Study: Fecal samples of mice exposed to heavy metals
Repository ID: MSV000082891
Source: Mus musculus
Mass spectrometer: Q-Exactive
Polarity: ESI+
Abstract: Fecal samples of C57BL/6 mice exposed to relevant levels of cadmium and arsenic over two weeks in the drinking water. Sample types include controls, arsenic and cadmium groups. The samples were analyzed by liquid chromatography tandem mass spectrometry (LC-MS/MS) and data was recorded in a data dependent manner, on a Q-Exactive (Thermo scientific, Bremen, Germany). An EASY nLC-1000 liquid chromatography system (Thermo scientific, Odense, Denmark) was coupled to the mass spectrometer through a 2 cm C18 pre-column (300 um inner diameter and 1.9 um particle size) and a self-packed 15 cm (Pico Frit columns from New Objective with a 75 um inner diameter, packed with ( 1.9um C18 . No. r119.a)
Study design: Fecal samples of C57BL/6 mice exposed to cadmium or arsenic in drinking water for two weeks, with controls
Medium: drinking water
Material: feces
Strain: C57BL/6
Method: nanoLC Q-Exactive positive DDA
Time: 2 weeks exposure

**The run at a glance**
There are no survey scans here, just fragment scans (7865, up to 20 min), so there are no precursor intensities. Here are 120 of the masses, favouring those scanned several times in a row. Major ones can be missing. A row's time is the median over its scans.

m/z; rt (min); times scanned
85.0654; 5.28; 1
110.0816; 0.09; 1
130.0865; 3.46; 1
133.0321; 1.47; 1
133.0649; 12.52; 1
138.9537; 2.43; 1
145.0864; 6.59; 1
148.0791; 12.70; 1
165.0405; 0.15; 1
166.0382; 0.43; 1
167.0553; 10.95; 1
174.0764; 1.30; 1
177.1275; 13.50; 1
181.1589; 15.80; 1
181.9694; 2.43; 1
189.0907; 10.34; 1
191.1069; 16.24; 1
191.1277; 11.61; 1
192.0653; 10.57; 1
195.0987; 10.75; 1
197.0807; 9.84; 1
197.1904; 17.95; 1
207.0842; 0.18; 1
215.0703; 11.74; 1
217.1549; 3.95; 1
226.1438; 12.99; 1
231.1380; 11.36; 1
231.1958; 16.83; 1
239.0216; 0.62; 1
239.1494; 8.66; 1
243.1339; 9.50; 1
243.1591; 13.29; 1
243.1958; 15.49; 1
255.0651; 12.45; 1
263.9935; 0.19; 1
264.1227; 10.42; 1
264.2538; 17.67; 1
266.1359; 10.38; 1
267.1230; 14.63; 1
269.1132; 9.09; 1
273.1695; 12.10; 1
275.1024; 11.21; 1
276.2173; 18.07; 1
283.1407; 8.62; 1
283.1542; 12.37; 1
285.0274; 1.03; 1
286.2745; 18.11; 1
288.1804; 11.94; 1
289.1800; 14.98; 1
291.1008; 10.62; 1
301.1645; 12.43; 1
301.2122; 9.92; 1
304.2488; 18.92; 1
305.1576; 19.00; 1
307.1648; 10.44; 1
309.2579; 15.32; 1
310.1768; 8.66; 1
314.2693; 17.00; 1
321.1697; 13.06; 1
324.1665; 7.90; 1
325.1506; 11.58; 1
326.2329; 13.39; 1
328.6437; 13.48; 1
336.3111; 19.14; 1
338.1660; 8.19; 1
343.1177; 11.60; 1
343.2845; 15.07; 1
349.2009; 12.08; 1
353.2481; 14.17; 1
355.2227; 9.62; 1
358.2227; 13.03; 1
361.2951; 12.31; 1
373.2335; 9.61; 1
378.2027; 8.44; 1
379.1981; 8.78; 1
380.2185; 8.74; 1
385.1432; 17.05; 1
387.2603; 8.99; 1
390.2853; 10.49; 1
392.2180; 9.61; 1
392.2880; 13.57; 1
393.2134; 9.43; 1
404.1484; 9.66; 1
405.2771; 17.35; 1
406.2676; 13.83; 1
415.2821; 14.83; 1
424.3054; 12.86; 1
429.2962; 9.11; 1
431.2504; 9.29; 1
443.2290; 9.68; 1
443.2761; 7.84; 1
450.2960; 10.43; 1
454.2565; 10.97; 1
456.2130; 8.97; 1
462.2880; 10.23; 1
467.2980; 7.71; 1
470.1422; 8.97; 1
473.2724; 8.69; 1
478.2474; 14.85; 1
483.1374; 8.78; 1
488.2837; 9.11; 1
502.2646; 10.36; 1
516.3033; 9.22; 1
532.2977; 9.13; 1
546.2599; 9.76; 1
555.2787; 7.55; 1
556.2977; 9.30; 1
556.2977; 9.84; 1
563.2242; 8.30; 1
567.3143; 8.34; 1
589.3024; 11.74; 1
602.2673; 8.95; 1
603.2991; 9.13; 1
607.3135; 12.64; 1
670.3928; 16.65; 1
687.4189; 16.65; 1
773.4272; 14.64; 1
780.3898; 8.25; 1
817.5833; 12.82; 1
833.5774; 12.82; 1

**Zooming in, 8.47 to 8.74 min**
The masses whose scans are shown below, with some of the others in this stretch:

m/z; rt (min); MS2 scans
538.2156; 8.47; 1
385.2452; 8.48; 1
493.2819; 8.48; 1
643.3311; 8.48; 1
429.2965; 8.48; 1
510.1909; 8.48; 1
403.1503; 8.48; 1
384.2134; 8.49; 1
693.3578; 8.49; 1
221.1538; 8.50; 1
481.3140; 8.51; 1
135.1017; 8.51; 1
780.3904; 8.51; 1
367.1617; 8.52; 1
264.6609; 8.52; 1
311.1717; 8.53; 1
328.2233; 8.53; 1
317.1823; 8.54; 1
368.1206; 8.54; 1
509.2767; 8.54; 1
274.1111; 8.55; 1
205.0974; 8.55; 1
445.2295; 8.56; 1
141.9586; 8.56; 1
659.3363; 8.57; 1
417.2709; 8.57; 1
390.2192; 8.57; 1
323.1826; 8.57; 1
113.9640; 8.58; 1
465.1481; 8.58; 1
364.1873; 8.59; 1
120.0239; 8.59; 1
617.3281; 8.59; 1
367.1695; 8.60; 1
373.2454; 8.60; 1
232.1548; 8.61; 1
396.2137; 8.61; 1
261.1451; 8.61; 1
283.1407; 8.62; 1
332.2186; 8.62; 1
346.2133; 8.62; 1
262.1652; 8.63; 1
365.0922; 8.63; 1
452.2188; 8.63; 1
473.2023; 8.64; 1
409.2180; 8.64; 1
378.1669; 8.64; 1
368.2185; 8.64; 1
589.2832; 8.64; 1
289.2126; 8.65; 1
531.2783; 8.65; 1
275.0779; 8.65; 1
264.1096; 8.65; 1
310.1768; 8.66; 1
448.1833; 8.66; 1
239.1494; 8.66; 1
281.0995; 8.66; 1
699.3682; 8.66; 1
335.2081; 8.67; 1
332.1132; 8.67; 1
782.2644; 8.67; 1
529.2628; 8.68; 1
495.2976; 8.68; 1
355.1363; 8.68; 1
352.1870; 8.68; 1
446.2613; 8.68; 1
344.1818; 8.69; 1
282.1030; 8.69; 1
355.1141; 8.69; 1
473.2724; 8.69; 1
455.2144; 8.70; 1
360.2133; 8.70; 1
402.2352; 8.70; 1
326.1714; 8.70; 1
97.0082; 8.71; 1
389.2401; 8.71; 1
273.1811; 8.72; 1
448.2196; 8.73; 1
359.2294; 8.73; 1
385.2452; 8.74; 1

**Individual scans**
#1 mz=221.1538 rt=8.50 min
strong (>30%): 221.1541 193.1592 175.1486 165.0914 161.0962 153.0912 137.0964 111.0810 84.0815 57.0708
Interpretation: The ion at 111.0810 would be the monomer if this is a proton-bound dimer. Precursor loses CO to 193.1592, CH2O2 to 175.1486, C4H8 to 165.0914, C5H8 to 153.0912. Low-mass fragments fit 111.0810 C7H11O+, 84.0815 C5H10N+, 57.0708 C4H9+. Commonly read as 84.0815 (lysine or pipecolate immonium), though other structures fit.

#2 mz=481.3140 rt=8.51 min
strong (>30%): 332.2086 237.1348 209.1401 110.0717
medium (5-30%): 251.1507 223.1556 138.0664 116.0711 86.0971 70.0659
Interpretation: C23H41N6O5+; most likely C23H40N6O5 as [M+H]+. No structure assigned. Class: Polypeptides.
Peak assignments: 70.0659 C4H8N+; 86.0971 C5H12N+; 110.0717 C5H8N3+; 116.0711 C5H10NO2+; 138.0664 C6H8N3O+; 237.1348 C11H17N4O2+; 251.1507 C12H19N4O2+; 332.2086 C17H26N5O2+

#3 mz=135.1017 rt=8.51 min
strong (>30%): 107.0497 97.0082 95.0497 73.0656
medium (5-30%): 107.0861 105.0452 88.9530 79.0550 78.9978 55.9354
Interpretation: C6H15O3+; most likely C6H14O3 as [M+H]+. No structure assigned. Some main peaks are unassigned, so the spectrum may be mixed.

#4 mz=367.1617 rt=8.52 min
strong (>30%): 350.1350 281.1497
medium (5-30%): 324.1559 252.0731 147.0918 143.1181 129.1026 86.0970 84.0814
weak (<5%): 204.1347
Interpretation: Best ion formula, uncertain: C16H23N4O6+.
Peak assignments: 84.0814 C5H10N+; 86.0970 C5H12N+; 129.1026 C6H13N2O+; 143.1181 C7H15N2O+; 147.0918 C9H11N2+; 204.1347 C8H18N3O3+; 281.1497 C14H21N2O4+; 324.1559 C15H22N3O5+; 350.1350 C16H20N3O6+

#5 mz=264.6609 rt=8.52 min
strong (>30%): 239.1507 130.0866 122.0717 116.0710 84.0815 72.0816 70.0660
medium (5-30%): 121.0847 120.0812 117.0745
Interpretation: No confident match or formula.

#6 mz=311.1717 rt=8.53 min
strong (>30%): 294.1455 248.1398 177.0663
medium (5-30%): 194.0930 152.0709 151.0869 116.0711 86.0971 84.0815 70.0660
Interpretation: The ion is C14H23N4O4+.
Peak assignments: 70.0660 C4H8N+; 84.0815 C5H10N+; 86.0971 C5H12N+; 116.0711 C5H10NO2+; 151.0869 C8H11N2O+; 152.0709 C8H10NO2+; 177.0663 C9H9N2O2+; 194.0930 C9H12N3O2+; 248.1398 C13H18N3O2+; 294.1455 C14H20N3O4+

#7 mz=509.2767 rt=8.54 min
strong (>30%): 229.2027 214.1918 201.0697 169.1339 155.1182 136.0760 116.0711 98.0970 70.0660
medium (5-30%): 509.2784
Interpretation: C28H37N4O5+; most likely C28H36N4O5 as [M+H]+. No structure assigned. A better scan would help confirm this.
Peak assignments: 70.0660 C4H8N+; 98.0970 C6H12N+; 116.0711 C5H10NO2+; 136.0760 C8H10NO+; 155.1182 C8H15N2O+; 169.1339 C9H17N2O+; 201.0697 C16H9+; 214.1918 C11H24N3O+; 229.2027 C11H25N4O+; 509.2784 C28H37N4O5+ precursor

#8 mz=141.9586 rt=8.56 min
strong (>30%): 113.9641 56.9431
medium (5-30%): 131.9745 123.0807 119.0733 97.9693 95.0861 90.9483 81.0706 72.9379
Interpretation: Likely iron adduct ion: FeC3H4NO2+.

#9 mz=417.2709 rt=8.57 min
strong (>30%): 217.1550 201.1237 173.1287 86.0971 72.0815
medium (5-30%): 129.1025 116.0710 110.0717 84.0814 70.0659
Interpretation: C19H37N4O6+; most likely C19H36N4O6 as [M+H]+. No structure assigned.
Peak assignments: 70.0659 C4H8N+; 72.0815 C4H10N+; 84.0814 C5H10N+; 86.0971 C5H12N+; 110.0717 C5H8N3+; 116.0710 C5H10NO2+; 129.1025 C6H13N2O+; 173.1287 C8H17N2O2+; 201.1237 C9H17N2O3+; 217.1550 C10H21N2O3+

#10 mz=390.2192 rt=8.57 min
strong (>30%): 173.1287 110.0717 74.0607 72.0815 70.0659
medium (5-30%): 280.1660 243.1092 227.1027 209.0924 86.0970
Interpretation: Low-mass fragments fit 110.0717 C5H8N3+, 86.0970 C5H12N+, 74.0607 C3H8NO+, 72.0815 C4H10N+, 70.0659 C4H8N+. Commonly read as 110.0717 (histidine immonium), 86.0970 (leucine or isoleucine immonium), 70.0659 (proline immonium), though other structures fit.

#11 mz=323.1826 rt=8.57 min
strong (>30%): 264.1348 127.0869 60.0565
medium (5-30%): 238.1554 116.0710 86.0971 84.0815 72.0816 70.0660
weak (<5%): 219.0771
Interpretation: Best ion formula, uncertain: C14H23N6O3+.
Peak assignments: 70.0660 C4H8N+; 72.0816 C4H10N+; 84.0815 C5H10N+; 86.0971 C5H12N+; 116.0710 C5H10NO2+; 127.0869 C6H11N2O+; 219.0771 C11H11N2O3+; 238.1554 C12H20N3O2+; 264.1348 C13H18N3O3+

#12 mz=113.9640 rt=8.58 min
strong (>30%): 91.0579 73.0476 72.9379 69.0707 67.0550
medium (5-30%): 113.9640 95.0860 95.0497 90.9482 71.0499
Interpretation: Unassigned.

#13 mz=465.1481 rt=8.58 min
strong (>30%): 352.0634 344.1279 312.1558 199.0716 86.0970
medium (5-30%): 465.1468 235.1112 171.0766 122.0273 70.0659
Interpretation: Best ion formula, uncertain: C17H29N4O7S2+.
Peak assignments: 70.0659 C4H8N+; 86.0970 C5H12N+; 122.0273 C3H8NO2S+; 171.0766 C7H11N2O3+; 199.0716 C8H11N2O4+; 344.1279 C14H22N3O5S+; 352.0634 C11H18N3O6S2+; 465.1468 C17H29N4O7S2+ precursor

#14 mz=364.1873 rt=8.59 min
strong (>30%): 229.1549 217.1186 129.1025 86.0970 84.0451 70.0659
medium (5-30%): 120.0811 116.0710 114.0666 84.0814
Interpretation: C18H26N3O5+; most likely C18H25N3O5 as [M+H]+. No structure assigned. A better scan would help confirm this.
Peak assignments: 70.0659 C4H8N+; 84.0451 C4H6NO+; 84.0814 C5H10N+; 86.0970 C5H12N+; 114.0666 C4H8N3O+; 116.0710 C5H10NO2+; 120.0811 C8H10N+; 129.1025 C6H13N2O+; 217.1186 C9H17N2O4+; 229.1549 C11H21N2O3+
Chance of each structure for C18H25N3O5 [M+H]+: Thr-Phe-Pro, CC(O)C(N)C(=O)NC(Cc1ccccc1)C(=O)N1CCCC1C(=O)O: 33%; Pro-Thr-Phe, CC(O)C(NC(=O)C1CCCN1)C(=O)NC(Cc1ccccc1)C(=O)O: 3%; other: 64%

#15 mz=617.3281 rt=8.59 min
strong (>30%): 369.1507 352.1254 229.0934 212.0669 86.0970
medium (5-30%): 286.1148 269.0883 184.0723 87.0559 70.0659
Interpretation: Low-mass fragments fit 87.0559 C3H7N2O+, 86.0970 C5H12N+, 70.0659 C4H8N+. Commonly read as 70.0659 (proline immonium), though other structures fit.

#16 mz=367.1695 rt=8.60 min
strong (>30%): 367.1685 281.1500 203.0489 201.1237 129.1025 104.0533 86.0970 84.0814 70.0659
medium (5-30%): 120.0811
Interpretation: Low-mass fragments fit 120.0811 C8H10N+, 86.0970 C5H12N+, 84.0814 C5H10N+, 70.0659 C4H8N+. Commonly read as 120.0811 (phenylalanine immonium), 86.0970 (leucine or isoleucine immonium), 84.0814 (lysine or pipecolate immonium), though other structures fit. Ranked ion formulas (unconfirmed): C18H27N2O4S+, score 0.20.

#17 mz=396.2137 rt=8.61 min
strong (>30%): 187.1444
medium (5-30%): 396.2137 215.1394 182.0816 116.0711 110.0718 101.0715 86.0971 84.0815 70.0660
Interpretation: C19H30N3O6+; most likely C19H29N3O6 as [M+H]+. No structure assigned. Class: Polypeptides.
Peak assignments: 70.0660 C4H8N+; 84.0815 C5H10N+; 86.0971 C5H12N+; 101.0715 C4H9N2O+; 110.0718 C5H8N3+; 116.0711 C5H10NO2+; 182.0816 C9H12NO3+; 187.1444 C9H19N2O2+; 215.1394 C10H19N2O3+; 396.2137 C19H30N3O6+ precursor
Chance of each structure for C19H29N3O6 [M+H]+: Thr-Leu-Tyr, CC(C)CC(NC(=O)C(N)C(C)O)C(=O)NC(Cc1ccc(O)cc1)C(=O)O: 27%; Thr-Ile-Tyr, CCC(C)C(NC(=O)C(N)C(C)O)C(=O)NC(Cc1ccc(O)cc1)C(=O)O: 11%; other: 62%

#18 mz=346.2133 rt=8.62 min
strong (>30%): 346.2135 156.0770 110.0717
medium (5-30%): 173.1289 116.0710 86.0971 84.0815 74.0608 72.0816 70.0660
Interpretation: C19H28N3O3+; most likely C19H27N3O3 as [M+H]+. No structure assigned. Class: Carboxylic acids and derivatives.
Peak assignments: 70.0660 C4H8N+; 72.0816 C4H10N+; 74.0608 C3H8NO+; 84.0815 C5H10N+; 86.0971 C5H12N+; 110.0717 C5H8N3+; 116.0710 C5H10NO2+; 156.0770 C6H10N3O2+; 173.1289 C8H17N2O2+; 346.2135 C19H28N3O3+ precursor

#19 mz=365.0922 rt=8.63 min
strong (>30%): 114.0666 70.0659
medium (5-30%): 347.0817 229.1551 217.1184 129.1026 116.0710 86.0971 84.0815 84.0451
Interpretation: Precursor loses H2O to 347.0817. Low-mass fragments fit 116.0710 C5H10NO2+, 114.0666 C4H8N3O+, 86.0971 C5H12N+, 84.0815 C5H10N+, 84.0451 C4H6NO+, 70.0659 C4H8N+. Commonly read as 86.0971 (leucine or isoleucine immonium), 70.0659 (proline immonium), though other structures fit. Ranked ion formulas (unconfirmed): C15H17N4O5S+, score 0.46.

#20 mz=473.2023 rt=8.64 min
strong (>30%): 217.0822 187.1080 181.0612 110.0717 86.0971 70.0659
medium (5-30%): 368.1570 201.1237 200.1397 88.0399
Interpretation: Low-mass fragments fit 110.0717 C5H8N3+, 88.0399 C3H6NO2+, 86.0971 C5H12N+, 70.0659 C4H8N+. Commonly read as 110.0717 (histidine immonium), 86.0971 (leucine or isoleucine immonium), 70.0659 (proline immonium), though other structures fit.

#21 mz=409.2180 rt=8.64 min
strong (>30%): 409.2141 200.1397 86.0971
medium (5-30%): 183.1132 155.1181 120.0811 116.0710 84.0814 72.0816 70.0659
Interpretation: Low-mass fragments fit 120.0811 C8H10N+, 116.0710 C5H10NO2+, 86.0971 C5H12N+, 84.0814 C5H10N+, 72.0816 C4H10N+, 70.0659 C4H8N+. Commonly read as 86.0971 (leucine or isoleucine immonium), 84.0814 (lysine or pipecolate immonium), 70.0659 (proline immonium), though other structures fit.

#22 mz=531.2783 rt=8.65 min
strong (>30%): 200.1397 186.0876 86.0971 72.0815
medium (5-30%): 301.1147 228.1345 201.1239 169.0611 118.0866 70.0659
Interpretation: C22H39N6O9+; most likely C22H38N6O9 as [M+H]+. No structure assigned. A better scan would help confirm this.
Peak assignments: 70.0659 C4H8N+; 72.0815 C4H10N+; 86.0971 C5H12N+; 118.0866 C5H12NO2+; 169.0611 C7H9N2O3+; 186.0876 C7H12N3O3+; 200.1397 C9H18N3O2+; 201.1239 C9H17N2O3+; 228.1345 C10H18N3O3+; 301.1147 C11H17N4O6+

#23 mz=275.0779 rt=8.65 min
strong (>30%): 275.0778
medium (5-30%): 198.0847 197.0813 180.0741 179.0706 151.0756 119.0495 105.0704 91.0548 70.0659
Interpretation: Ranked ion formulas (unconfirmed): C12H11N4O4+, score 0.52; C10H16N2O5P+, score 0.46. The first would be C12H10N4O4 as [M+H]+. Assuming C12H11N4O4+: fragments: 179.0706 C10H11O3+, 151.0756 C9H11O2+, 119.0495 C8H7O+, 105.0704 C8H9+, 91.0548 C7H7+.

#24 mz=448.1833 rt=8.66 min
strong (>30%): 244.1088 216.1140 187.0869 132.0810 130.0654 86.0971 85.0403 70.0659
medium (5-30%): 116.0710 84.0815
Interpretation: Low-mass fragments fit 132.0810 C9H10N+, 130.0654 C9H8N+, 116.0710 C5H10NO2+, 86.0971 C5H12N+, 85.0403 C3H5N2O+, 84.0815 C5H10N+, 70.0659 C4H8N+. Commonly read as 130.0654 (indole methylene), 86.0971 (leucine or isoleucine immonium), 84.0815 (lysine or pipecolate immonium), though other structures fit. Ranked ion formulas (unconfirmed): C20H26N5O7+, score 0.23.

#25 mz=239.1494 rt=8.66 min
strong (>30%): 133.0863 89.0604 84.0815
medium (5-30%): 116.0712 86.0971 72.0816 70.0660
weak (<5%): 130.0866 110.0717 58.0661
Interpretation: Low-mass fragments fit 116.0712 C5H10NO2+, 89.0604 C4H9O2+, 86.0971 C5H12N+, 84.0815 C5H10N+, 72.0816 C4H10N+, 70.0660 C4H8N+. Commonly read as 89.0604 (polyethylene glycol unit), 84.0815 (lysine or pipecolate immonium), 70.0660 (proline immonium), though other structures fit.

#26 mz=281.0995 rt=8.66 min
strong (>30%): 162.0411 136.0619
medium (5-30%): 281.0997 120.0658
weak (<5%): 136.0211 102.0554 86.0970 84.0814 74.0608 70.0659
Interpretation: Tentatively 3-hydroxy-2-(7H-purin-6-ylcarbamoylamino)butanoic acid, CC(O)C(NC(=O)Nc1ncnc2nc[nH]c12)C(=O)O (C10H12N6O4, [M+H]+).
Peak assignments: 120.0658 C4H10NO3+; 162.0411 C6H4N5O+; 281.0997 C10H13N6O4+ precursor
Chance of each structure for C10H12N6O4 [M+H]+: 3-hydroxy-2-(7H-purin-6-ylcarbamoylamino)butanoic acid, CC(O)C(NC(=O)Nc1ncnc2nc[nH]c12)C(=O)O: 66%; other: 34%

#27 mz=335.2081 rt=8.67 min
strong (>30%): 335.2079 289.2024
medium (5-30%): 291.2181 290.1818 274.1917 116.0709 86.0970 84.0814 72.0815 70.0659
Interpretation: Precursor loses CH2O2 to 289.2024. Ranked ion formulas (unconfirmed): C17H27N4O3+, score 0.76. The first would be C17H26N4O3 as [M+H]+. Assuming C17H27N4O3+: fragment formulas: 291.2181 C16H27N4O+, 289.2024 C16H25N4O+, 274.1917 C16H24N3O+, 116.0709 C5H10NO2+, 86.0970 C5H12N+, 84.0814 C5H10N+, 72.0815 C4H10N+, 70.0659 C4H8N+.

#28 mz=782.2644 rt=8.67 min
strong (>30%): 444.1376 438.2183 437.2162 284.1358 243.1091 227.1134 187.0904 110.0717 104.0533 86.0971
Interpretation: Low-mass fragments fit 110.0717 C5H8N3+, 86.0971 C5H12N+. Commonly read as 110.0717 (histidine immonium), 86.0971 (leucine or isoleucine immonium), though other structures fit.

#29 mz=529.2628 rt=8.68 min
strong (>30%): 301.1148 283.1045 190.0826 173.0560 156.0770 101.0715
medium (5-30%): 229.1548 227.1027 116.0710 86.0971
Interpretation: Best ion formula, uncertain: C22H37N6O9+. Another ion of the same compound would help confirm this.
Peak assignments: 86.0971 C5H12N+; 101.0715 C4H9N2O+; 116.0710 C5H10NO2+; 156.0770 C6H10N3O2+; 173.0560 C6H9N2O4+; 190.0826 C6H12N3O4+; 227.1027 C10H15N2O4+; 229.1548 C11H21N2O3+; 301.1148 C11H17N4O6+

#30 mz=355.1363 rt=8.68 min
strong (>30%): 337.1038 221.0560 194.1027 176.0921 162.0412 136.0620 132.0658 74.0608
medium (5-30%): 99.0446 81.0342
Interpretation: C13H19N6O6+; most likely C13H18N6O6 as [M+H]+. No structure assigned. A better scan would help confirm this.
Peak assignments: 74.0608 C3H8NO+; 81.0342 C5H5O+; 99.0446 C5H7O2+; 132.0658 C5H10NO3+; 136.0620 C5H6N5+; 176.0921 C7H14NO4+; 194.1027 C7H16NO5+; 221.0560 C10H9N2O4+; 337.1038 C13H15N5O6+•

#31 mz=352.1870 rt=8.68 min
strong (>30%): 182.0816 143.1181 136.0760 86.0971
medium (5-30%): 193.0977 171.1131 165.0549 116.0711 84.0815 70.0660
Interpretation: C17H26N3O5+; most likely C17H25N3O5 as [M+H]+. No structure assigned.
Peak assignments: 70.0660 C4H8N+; 84.0815 C5H10N+; 86.0971 C5H12N+; 116.0711 C5H10NO2+; 136.0760 C8H10NO+; 143.1181 C7H15N2O+; 165.0549 C9H9O3+; 171.1131 C8H15N2O2+; 182.0816 C9H12NO3+; 193.0977 C10H13N2O2+
Chance of each structure for C17H25N3O5 [M+H]+: Gly-Leu-Tyr, CC(C)CC(NC(=O)CN)C(=O)NC(Cc1ccc(O)cc1)C(=O)O: 20%; Gly-Ile-Tyr, CCC(C)C(NC(=O)CN)C(=O)NC(Cc1ccc(O)cc1)C(=O)O: 12%; other: 68%

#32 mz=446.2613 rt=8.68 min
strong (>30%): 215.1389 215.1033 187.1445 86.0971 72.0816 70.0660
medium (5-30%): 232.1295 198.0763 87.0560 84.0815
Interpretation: C19H36N5O7+; most likely C19H35N5O7 as [M+H]+. No structure assigned.
Peak assignments: 70.0660 C4H8N+; 72.0816 C4H10N+; 84.0815 C5H10N+; 86.0971 C5H12N+; 87.0560 C3H7N2O+; 187.1445 C9H19N2O2+; 198.0763 C9H12NO4+; 215.1033 C9H15N2O4+; 232.1295 C9H18N3O4+

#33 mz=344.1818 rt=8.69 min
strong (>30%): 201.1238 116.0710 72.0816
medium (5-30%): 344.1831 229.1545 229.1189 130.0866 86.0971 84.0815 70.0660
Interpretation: C15H26N3O6+; most likely C15H25N3O6 as [M+H]+. No structure assigned. Class: Carboxylic acids and derivatives.
Peak assignments: 70.0660 C4H8N+; 72.0816 C4H10N+; 84.0815 C5H10N+; 86.0971 C5H12N+; 116.0710 C5H10NO2+; 130.0866 C6H12NO2+; 201.1238 C9H17N2O3+; 229.1189 C10H17N2O4+; 229.1545 C11H21N2O3+; 344.1831 C15H26N3O6+ precursor
Chance of each structure for C15H25N3O6 [M+H]+: Asp-Ile-Pro, CCC(C)C(NC(=O)C(N)CC(=O)O)C(=O)N1CCCC1C(=O)O: 6%; Asp-Leu-Pro, CC(C)CC(NC(=O)C(N)CC(=O)O)C(=O)N1CCCC1C(=O)O: 4%; other: 90%

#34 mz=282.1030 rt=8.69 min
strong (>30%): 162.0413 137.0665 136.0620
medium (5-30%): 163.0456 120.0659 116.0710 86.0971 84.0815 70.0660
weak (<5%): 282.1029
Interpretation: Tentatively 3-hydroxy-2-(7H-purin-6-ylcarbamoylamino)butanoic acid, CC(O)C(NC(=O)Nc1ncnc2nc[nH]c12)C(=O)O (C10H12N6O4, [M+H]+). The selected precursor is its M+1 isotope peak.

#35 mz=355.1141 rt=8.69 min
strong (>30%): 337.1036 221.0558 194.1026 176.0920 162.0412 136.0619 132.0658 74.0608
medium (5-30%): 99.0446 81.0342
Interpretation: C15H19N2O8+; most likely C15H18N2O8 as [M+H]+. No structure assigned. A better scan would help confirm this.
Peak assignments: 74.0608 C3H8NO+; 81.0342 C5H5O+; 99.0446 C5H7O2+; 132.0658 C5H10NO3+; 136.0619 C4H10NO4+; 162.0412 C5H8NO5+; 176.0920 C7H14NO4+; 221.0558 C10H9N2O4+; 337.1036 C15H17N2O7+

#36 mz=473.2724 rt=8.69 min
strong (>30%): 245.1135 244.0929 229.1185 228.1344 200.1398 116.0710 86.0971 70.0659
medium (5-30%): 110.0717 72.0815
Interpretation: Low-mass fragments fit 116.0710 C5H10NO2+, 110.0717 C5H8N3+, 86.0971 C5H12N+, 72.0815 C4H10N+, 70.0659 C4H8N+. Commonly read as 110.0717 (histidine immonium), 86.0971 (leucine or isoleucine immonium), 70.0659 (proline immonium), though other structures fit. Ranked ion formulas (unconfirmed): C20H37N6O7+, score 0.11.

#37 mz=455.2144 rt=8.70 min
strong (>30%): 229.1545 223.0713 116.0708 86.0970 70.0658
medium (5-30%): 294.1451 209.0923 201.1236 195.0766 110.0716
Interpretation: Low-mass fragments fit 116.0708 C5H10NO2+, 110.0716 C5H8N3+, 86.0970 C5H12N+, 70.0658 C4H8N+. Commonly read as 86.0970 (leucine or isoleucine immonium), 70.0658 (proline immonium), though other structures fit. Ranked ion formulas (unconfirmed): C20H31N4O8+, score 0.12.

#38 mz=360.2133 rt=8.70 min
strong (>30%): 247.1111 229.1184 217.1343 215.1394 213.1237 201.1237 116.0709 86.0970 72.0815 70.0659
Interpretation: C16H30N3O6+; most likely C16H29N3O6 as [M+H]+. No structure assigned. A better scan would help confirm this.
Peak assignments: 70.0659 C4H8N+; 72.0815 C4H10N+; 86.0970 C5H12N+; 116.0709 C5H10NO2+; 201.1237 C9H17N2O3+; 213.1237 C10H17N2O3+; 215.1394 C10H19N2O3+; 217.1343 C13H17N2O+; 229.1184 C10H17N2O4+

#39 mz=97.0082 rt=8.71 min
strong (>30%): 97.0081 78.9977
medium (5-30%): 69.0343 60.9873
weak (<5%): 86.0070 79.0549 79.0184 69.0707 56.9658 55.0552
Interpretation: Precursor loses H2O to 78.9977, 2 H2O to 60.9873.

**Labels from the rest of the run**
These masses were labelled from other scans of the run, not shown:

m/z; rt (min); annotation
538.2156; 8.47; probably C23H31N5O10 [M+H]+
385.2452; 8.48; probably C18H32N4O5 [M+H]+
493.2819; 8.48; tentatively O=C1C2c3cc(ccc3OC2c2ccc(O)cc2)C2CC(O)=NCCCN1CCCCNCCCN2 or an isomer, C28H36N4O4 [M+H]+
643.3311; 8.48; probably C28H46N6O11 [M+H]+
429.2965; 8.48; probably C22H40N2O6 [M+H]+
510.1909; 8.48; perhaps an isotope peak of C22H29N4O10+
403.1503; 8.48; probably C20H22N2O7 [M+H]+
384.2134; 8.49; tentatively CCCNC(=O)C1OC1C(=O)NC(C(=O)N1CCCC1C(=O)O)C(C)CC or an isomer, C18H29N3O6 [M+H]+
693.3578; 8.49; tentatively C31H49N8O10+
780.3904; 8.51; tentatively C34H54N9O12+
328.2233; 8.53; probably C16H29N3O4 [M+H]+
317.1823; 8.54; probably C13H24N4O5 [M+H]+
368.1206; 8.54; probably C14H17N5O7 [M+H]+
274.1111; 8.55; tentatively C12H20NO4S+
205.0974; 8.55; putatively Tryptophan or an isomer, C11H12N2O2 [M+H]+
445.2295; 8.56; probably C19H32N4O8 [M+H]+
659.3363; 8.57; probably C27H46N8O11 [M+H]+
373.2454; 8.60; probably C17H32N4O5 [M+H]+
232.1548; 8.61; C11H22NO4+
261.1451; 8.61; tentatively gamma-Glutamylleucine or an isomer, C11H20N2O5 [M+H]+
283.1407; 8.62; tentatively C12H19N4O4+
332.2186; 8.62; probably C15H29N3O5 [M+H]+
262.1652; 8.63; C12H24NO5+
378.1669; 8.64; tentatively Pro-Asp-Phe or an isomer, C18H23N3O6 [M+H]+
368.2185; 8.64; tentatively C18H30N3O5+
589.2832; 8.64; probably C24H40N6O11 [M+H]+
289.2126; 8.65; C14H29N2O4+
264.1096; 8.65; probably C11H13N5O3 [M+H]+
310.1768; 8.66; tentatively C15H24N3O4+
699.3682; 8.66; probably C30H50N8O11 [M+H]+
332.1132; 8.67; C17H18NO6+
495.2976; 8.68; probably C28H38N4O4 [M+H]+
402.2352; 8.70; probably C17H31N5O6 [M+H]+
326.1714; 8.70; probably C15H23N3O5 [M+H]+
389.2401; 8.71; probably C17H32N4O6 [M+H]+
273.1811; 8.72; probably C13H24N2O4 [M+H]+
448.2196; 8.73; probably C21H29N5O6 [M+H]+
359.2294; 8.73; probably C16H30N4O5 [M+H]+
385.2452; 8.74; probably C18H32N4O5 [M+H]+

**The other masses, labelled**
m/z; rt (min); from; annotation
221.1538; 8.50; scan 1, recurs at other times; unassigned (perhaps background, or a peak's tail)
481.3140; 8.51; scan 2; probably C23H40N6O5 [M+H]+
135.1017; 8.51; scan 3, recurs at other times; probably C6H14O3 [M+H]+ (the spectrum may be mixed) (perhaps background, or a peak's tail)
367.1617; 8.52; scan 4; tentatively C16H23N4O6+
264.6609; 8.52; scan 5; unassigned
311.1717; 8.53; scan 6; C14H23N4O4+
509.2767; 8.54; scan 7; probably C28H36N4O5 [M+H]+
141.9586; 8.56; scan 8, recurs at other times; probably an iron adduct ion (perhaps background, or a peak's tail)
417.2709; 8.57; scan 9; probably C19H36N4O6 [M+H]+
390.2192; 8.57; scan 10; unassigned
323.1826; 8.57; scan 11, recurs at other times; tentatively C14H23N6O3+ (perhaps background, or a peak's tail)
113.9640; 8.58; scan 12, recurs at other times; unassigned (perhaps background, or a peak's tail)
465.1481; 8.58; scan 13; tentatively C17H29N4O7S2+
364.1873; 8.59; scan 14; probably C18H25N3O5 [M+H]+
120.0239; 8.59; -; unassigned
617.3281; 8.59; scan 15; unassigned
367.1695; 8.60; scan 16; unassigned
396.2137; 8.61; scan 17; probably C19H29N3O6 [M+H]+
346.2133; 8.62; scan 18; probably C19H27N3O3 [M+H]+
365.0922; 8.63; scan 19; unassigned
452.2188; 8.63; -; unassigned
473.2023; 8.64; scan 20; unassigned
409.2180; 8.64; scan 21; unassigned
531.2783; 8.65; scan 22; probably C22H38N6O9 [M+H]+
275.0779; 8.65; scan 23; unassigned
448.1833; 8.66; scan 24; unassigned
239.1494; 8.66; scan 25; unassigned
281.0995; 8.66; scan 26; tentatively 3-hydroxy-2-(7H-purin-6-ylcarbamoylamino)butanoic acid, C10H12N6O4 [M+H]+
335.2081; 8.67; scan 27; unassigned
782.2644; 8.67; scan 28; unassigned
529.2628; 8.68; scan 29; tentatively C22H37N6O9+
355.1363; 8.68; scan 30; probably C13H18N6O6 [M+H]+
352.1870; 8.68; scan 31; probably C17H25N3O5 [M+H]+
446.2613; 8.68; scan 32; probably C19H35N5O7 [M+H]+
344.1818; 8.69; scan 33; probably C15H25N3O6 [M+H]+
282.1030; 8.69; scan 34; perhaps an isotope peak of C10H13N6O4+
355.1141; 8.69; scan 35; probably C15H18N2O8 [M+H]+
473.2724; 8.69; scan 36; unassigned
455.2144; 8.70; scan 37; unassigned
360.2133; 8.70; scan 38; probably C16H29N3O6 [M+H]+
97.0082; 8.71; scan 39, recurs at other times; unassigned (perhaps background, or a peak's tail)